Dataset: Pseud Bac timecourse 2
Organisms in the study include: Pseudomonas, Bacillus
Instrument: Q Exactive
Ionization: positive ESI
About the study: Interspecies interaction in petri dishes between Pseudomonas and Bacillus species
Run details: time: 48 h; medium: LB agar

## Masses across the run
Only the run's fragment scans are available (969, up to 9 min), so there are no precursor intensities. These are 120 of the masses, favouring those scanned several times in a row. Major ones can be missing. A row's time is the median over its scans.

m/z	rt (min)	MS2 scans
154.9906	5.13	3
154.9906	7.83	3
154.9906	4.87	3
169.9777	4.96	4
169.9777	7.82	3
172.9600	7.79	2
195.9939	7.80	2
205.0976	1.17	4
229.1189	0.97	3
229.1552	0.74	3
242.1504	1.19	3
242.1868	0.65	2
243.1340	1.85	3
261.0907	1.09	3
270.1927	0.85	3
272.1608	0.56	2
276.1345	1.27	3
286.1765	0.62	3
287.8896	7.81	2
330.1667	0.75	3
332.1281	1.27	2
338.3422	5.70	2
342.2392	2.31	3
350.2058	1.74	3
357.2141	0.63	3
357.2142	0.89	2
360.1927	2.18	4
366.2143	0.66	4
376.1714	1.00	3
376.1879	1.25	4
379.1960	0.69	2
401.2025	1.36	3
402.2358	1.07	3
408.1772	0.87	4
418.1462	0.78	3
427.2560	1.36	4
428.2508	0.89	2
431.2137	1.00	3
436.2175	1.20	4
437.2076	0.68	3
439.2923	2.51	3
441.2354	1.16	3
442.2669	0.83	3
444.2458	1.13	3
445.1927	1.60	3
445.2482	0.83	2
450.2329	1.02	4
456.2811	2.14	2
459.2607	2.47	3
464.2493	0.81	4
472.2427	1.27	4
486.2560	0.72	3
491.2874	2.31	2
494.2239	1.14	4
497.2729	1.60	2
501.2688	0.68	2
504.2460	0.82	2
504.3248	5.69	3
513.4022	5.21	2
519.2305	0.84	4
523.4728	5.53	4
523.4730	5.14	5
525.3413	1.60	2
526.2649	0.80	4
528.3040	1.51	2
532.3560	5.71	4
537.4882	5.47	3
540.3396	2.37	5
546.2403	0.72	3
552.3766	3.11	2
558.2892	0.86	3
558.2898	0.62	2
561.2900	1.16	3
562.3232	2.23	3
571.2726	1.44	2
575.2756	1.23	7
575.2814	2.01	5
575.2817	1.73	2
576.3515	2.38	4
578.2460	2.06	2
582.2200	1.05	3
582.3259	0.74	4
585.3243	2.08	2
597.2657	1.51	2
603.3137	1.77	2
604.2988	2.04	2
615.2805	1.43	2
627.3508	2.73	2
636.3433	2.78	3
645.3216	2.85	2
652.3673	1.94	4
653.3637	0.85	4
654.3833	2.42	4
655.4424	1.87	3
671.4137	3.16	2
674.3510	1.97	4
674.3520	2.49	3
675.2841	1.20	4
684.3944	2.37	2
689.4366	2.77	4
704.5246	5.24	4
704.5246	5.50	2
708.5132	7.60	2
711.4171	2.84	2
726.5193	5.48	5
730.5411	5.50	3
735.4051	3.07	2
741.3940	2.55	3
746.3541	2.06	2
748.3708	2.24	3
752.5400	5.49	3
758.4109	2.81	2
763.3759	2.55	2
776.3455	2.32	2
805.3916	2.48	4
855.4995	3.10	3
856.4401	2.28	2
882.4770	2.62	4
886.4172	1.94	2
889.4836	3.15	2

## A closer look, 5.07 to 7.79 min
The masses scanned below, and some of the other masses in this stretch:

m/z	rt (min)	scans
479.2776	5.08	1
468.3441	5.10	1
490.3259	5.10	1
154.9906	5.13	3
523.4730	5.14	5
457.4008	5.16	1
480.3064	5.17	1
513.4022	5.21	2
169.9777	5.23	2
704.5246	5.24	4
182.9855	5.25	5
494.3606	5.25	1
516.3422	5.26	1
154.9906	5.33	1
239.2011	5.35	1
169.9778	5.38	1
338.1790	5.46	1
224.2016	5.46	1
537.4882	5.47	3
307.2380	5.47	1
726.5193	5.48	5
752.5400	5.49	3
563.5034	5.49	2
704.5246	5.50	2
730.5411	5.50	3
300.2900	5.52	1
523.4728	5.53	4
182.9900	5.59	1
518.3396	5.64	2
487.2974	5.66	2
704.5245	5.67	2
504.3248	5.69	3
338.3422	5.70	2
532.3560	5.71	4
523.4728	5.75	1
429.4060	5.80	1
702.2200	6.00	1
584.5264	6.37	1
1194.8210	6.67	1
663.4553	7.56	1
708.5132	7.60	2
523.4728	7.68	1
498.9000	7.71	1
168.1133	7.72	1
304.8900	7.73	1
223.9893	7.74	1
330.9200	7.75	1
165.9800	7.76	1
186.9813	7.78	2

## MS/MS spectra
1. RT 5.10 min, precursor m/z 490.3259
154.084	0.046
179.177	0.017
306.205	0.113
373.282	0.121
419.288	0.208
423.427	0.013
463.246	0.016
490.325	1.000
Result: Ion C25H45N3NaO5+, likely [M+Na]+ of C25H45N3O5; structure open. Estimated probability 0.78.
Assigned peaks:
  m/z 490.325 precursor
  m/z 419.288 C22H40N2NaO4+ (C3H5NO lost)
  m/z 373.282 C21H38N2NaO2+ (C4H7NO3 lost)
  m/z 306.205 C16H29NNaO3+ (C9H16N2O2 lost)
  m/z 154.084 C6H13NNaO2+

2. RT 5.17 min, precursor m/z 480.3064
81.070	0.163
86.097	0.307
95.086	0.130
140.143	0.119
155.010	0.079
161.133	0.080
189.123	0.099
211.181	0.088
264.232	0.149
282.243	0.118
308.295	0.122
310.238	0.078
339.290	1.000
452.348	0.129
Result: Low-mass fragments fit 161.133 C12H17+, 140.143 C9H18N+, 95.086 C7H11+, 86.097 C5H12N+, 81.070 C6H9+. Formula candidates: C25H42N3O6+ 0.11.

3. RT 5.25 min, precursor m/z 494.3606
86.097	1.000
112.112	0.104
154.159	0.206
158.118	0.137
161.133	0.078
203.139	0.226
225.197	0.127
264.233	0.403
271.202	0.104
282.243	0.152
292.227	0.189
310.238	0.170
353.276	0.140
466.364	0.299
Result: Ion C27H48N3O5+, likely [M+H]+ of C27H47N3O5; structure open. Estimated probability 0.81.
Assigned peaks:
  m/z 466.364 C26H48N3O4+ (CO lost)
  m/z 310.238 C18H32NO3+ (C9H16N2O2 lost)
  m/z 292.227 C18H30NO2+
  m/z 282.243 C17H32NO2+
  m/z 271.202 C14H27N2O3+
  m/z 264.233 C17H30NO+
  m/z 225.197 C13H25N2O+
  m/z 203.139 C9H19N2O3+
  m/z 161.133 C12H17+
  m/z 158.118 C8H16NO2+
  m/z 154.159 C10H20N+
  m/z 112.112 C7H14N+
  m/z 86.097 C5H12N+

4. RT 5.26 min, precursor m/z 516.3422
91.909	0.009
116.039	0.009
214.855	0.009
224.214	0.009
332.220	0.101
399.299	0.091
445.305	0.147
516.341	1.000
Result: Appears at about the same time as scan 3, and together they fit one molecule, C27H47N3O5, as [M+H]+ there and [M+Na]+ here. The ion is then C27H47N3NaO5+.
Assigned peaks:
  m/z 516.341 precursor
  m/z 332.220 C18H31NNaO3+ (C9H16N2O2 lost)

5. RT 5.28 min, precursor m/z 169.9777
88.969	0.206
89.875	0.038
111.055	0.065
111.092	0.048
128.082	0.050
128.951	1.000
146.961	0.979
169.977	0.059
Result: Likely inorganic or metal-containing ion. Estimated probability 0.80.

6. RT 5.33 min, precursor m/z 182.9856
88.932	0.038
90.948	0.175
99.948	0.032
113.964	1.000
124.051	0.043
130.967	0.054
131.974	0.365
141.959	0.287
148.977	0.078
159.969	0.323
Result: Likely inorganic or metal-containing ion. Estimated probability 0.80.

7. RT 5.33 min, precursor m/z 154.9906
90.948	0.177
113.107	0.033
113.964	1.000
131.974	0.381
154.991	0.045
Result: Likely inorganic or metal-containing ion. Estimated probability 0.80.

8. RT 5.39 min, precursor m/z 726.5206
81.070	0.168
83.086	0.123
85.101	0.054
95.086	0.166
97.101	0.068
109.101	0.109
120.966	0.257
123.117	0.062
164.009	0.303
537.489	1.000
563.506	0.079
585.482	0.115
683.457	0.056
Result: Ion formula probably C37H75NO10P+. The selected precursor is its M+2 isotope peak. Estimated probability 0.52.

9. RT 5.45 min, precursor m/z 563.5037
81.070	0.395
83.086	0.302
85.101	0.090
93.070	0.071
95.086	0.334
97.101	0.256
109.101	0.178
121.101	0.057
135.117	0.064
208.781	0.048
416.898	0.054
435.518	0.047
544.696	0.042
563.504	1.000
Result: Ion formula probably C36H67O4+. Estimated probability 0.63.
Assigned peaks:
  m/z 563.504 precursor
  m/z 135.117 C10H15+
  m/z 121.101 C9H13+
  m/z 109.101 C8H13+
  m/z 97.101 C7H13+
  m/z 95.086 C7H11+
  m/z 93.070 C7H9+
  m/z 85.101 C6H13+
  m/z 83.086 C6H11+
  m/z 81.070 C6H9+

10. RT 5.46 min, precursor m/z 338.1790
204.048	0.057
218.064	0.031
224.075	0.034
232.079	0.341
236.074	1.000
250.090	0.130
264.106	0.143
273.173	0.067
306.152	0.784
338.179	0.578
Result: Losses from the precursor: CH4O to 306.152. Formula candidates: C18H28NO3S+ 0.59. Top candidate: [M+H]+ of C18H27NO3S. If C18H28NO3S+: peaks explained: 306.152 C17H24NO2S+, 264.106 C14H18NO2S+, 250.090 C13H16NO2S+, 236.074 C12H14NO2S+.

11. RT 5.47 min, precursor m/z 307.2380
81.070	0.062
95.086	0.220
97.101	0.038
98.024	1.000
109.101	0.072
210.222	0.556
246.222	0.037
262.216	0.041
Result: Formula candidates: C18H31N2O2+ 0.86. Top candidate: [M+H]+ of C18H30N2O2. If C18H31N2O2+: peaks explained: 262.216 C17H28NO+, 210.222 C14H28N+, 109.101 C8H13+, 98.024 C4H4NO2+, 95.086 C7H11+, 81.070 C6H9+.

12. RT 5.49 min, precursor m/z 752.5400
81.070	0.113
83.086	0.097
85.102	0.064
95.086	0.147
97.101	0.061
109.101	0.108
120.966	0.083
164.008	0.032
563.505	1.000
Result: Low-mass fragments fit 109.101 C8H13+, 97.101 C7H13+, 95.086 C7H11+, 85.102 C6H13+, 83.086 C6H11+, 81.070 C6H9+.

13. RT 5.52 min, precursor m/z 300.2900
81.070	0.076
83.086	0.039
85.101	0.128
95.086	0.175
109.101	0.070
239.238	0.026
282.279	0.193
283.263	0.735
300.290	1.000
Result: Likely Palmitoylethanolamide, CCCCCCCCCCCCCCCC(=O)NCCO or a close isomer (C18H37NO2, [M+H]+). Estimated probability 0.76. Likely class: Organonitrogen compounds.
Assigned peaks:
  m/z 300.290 precursor
  m/z 283.263 C18H35O2+ (NH3 lost)
  m/z 282.279 C18H36NO+ (H2O lost)
  m/z 109.101 C8H13+
  m/z 95.086 C7H11+
  m/z 85.101 C6H13+
  m/z 83.086 C6H11+
  m/z 81.070 C6H9+

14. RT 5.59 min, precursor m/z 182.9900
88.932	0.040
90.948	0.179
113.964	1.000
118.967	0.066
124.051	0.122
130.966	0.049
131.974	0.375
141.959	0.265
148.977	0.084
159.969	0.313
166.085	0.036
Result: Likely inorganic or metal-containing ion. Estimated probability 0.80.

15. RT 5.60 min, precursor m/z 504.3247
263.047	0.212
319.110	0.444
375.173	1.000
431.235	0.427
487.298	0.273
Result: Tentatively CC(C)(C)c1cc2c(c(C(C)(C)C)c1)OP(=O)(O)Oc1c(cc(C(C)(C)C)cc1C(C)(C)C)C2 (C29H43O4P, [M+NH4]+). Estimated probability 0.63.
Assigned peaks:
  m/z 487.298 C29H44O4P+ (NH3 lost)
  m/z 431.235 C25H36O4P+ (C4H11N lost)
  m/z 375.173 C21H28O4P+ (C8H19N lost)
  m/z 319.110 C17H20O4P+ (C12H27N lost)
  m/z 263.047 C13H12O4P+
Possible structures for C29H43O4P [M+NH4]+ (probability):
  CC(C)(C)c1cc2c(c(C(C)(C)C)c1)OP(=O)(O)Oc1c(cc(C(C)(C)C)cc1C(C)(C)C)C2 (0.63)
  not listed (0.37)

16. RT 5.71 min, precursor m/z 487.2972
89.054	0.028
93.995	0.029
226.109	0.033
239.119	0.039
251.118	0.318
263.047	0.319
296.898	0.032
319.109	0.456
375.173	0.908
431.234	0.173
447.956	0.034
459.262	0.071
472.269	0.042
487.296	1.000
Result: Comes out with scan 15, and the two masses fit one molecule, C29H43O4P, as [M+NH4]+ there and [M+H]+ here. Tentatively CC(C)(C)c1cc2c(c(C(C)(C)C)c1)OP(=O)(O)Oc1c(cc(C(C)(C)C)cc1C(C)(C)C)C2 (C29H43O4P, [M+H]+). Estimated probability 0.52. Likely class: Organic phosphoric acids and derivatives.
Assigned peaks:
  m/z 487.296 precursor
  m/z 431.234 C25H36O4P+ (C4H8 lost)
  m/z 375.173 C21H28O4P+ (C8H16 lost)
  m/z 319.109 C17H20O4P+ (C12H24 lost)
  m/z 263.047 C13H12O4P+
Possible structures for C29H43O4P [M+H]+ (probability):
  CC(C)(C)c1cc2c(c(C(C)(C)C)c1)OP(=O)(O)Oc1c(cc(C(C)(C)C)cc1C(C)(C)C)C2 (0.52)
  CC(C)(C)c1ccc2c(C(C)(C)C)c1Cc1c(C(C)(C)C)ccc(c1C(C)(C)C)OP(=O)(O)O2 (0.04)
  COP1(=O)Oc2c(cc(C(C)(C)C)cc2C(C)(C)C)-c2cc(C(C)(C)C)cc(C(C)(C)C)c2O1 (0.04)
  CC(C)(C)c1cc2c(c(C(C)(C)C)c1)Cc1c(cc(C(C)(C)C)cc1C(C)(C)C)OP(=O)(O)O2 (0.04)
  not listed (0.36)

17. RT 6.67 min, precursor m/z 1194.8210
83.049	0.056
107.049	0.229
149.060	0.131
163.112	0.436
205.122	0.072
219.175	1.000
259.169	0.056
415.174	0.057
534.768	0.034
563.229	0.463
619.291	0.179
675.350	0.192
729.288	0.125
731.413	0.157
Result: Likely Antioxidant 1010, CC(C)(C)c1cc(CCC(=O)OCC(COC(=O)CCc2cc(C(C)(C)C)c(O)c(C(C)(C)C)c2)(COC(=O)CCc2cc(C(C)(C)C)c(O)c(C(C)(C)C)c2)COC(=O)CCc2cc(C(C)(C)C)c(O)c(C(C)(C)C)c2)cc(C(C)(C)C)c1O (C73H108O12, [M+NH4]+). Estimated probability 0.85.
Assigned peaks:
  m/z 731.413 C44H59O9+
  m/z 729.288 C41H45O12+
  m/z 675.350 C40H51O9+
  m/z 415.174 C23H27O7+
  m/z 259.169 C17H23O2+
  m/z 219.175 C15H23O+ (piece *Cc1cc(C(C)(C)C)c(O)c(C(C)(C)C)c1)
  m/z 205.122 C13H17O2+
  m/z 163.112 C11H15O+
  m/z 149.060 C9H9O2+
  m/z 107.049 C7H7O+ hydroxybenzyl
  m/z 83.049 C5H7O+
Possible structures for C73H108O12 [M+NH4]+ (probability):
  Antioxidant 1010, CC(C)(C)c1cc(CCC(=O)OCC(COC(=O)CCc2cc(C(C)(C)C)c(O)c(C(C)(C)C)c2)(COC(=O)CCc2cc(C(C)(C)C)c(O)c(C(C)(C)C)c2)COC(=O)CCc2cc(C(C)(C)C)c(O)c(C(C)(C)C)c2)cc(C(C)(C)C)c1O (0.85)
  not listed (0.15)

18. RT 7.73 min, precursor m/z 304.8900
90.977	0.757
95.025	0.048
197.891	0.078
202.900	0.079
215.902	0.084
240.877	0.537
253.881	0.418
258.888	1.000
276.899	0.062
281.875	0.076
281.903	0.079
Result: Likely inorganic or metal-containing ion. Estimated probability 0.80.

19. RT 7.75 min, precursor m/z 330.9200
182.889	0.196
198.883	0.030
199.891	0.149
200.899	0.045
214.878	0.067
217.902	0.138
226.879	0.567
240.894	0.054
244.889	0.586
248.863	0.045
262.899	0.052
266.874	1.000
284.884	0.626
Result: Likely inorganic or metal-containing ion. Estimated probability 0.80.

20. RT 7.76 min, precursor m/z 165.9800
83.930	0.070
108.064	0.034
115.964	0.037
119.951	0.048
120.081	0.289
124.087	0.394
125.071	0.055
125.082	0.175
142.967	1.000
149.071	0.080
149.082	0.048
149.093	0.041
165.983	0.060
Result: Reads as iron adduct ion (FeC3H7N2ONa+). Estimated probability 0.96.

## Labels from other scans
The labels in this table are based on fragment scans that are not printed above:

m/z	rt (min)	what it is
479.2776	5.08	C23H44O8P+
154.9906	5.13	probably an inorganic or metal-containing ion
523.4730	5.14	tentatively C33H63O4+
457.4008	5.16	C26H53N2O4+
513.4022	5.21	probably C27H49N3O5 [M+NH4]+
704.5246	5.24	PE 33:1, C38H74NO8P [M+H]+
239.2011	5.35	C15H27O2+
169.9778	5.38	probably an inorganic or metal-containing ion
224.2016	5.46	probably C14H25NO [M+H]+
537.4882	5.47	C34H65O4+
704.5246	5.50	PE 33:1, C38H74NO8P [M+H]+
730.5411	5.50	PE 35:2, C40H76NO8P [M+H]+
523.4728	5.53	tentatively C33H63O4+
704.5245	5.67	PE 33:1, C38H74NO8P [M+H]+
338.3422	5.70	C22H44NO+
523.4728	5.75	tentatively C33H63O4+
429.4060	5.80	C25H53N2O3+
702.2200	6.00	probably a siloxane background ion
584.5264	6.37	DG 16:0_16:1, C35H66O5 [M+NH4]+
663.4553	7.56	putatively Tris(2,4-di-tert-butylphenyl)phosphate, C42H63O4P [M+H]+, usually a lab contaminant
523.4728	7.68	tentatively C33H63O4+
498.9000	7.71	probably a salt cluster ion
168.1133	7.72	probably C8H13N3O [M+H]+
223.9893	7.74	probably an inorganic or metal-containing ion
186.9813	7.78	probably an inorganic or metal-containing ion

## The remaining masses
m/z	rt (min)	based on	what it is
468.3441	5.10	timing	probably [M+H]+ of the molecule that gives 490.3259 (C25H45N3O5)
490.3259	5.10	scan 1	probably C25H45N3O5 [M+Na]+
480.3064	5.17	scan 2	unknown
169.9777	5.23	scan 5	probably an inorganic or metal-containing ion
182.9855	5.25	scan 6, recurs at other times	probably an inorganic or metal-containing ion (perhaps background, or a peak's tail)
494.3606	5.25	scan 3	probably C27H47N3O5 [M+H]+
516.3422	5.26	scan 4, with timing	probably [M+Na]+ of the molecule that gives 494.3606 (C27H47N3O5)
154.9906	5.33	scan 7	probably an inorganic or metal-containing ion
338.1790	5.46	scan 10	unknown
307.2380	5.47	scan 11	unknown
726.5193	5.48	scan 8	perhaps an isotope peak of C37H75NO10P+
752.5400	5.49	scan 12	unknown
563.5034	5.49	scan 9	tentatively C36H67O4+
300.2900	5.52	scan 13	likely Palmitoylethanolamide or an isomer, C18H37NO2 [M+H]+
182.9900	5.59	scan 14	probably an inorganic or metal-containing ion
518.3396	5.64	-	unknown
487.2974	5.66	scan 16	tentatively CC(C)(C)c1cc2c(c(C(C)(C)C)c1)OP(=O)(O)Oc1c(cc(C(C)(C)C)cc1C(C)(C)C)C2, C29H43O4P [M+H]+, usually a lab contaminant
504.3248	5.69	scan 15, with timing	probably [M+NH4]+ of the molecule that gives 487.2974 (C29H43O4P), usually a lab contaminant
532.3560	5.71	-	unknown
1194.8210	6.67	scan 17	likely Antioxidant 1010, C73H108O12 [M+NH4]+, usually a lab contaminant
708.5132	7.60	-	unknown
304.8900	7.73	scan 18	probably an inorganic or metal-containing ion
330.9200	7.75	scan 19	probably an inorganic or metal-containing ion
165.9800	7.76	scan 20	probably an iron adduct ion

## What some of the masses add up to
- At 5.10 min, 2 masses probably come from one molecule, C25H45N3O5: 490.3259 [M+Na]+ and 468.3441 [M+H]+.
- At 5.25 min, 2 masses probably come from one molecule, C27H47N3O5: 494.3606 [M+H]+ and 516.3422 [M+Na]+.
- At 5.66 min, 2 masses probably come from one molecule, tentatively CC(C)(C)c1cc2c(c(C(C)(C)C)c1)OP(=O)(O)Oc1c(cc(C(C)(C)C)cc1C(C)(C)C)C2 (C29H43O4P), usually a lab contaminant: 487.2974 [M+H]+ and 504.3248 [M+NH4]+.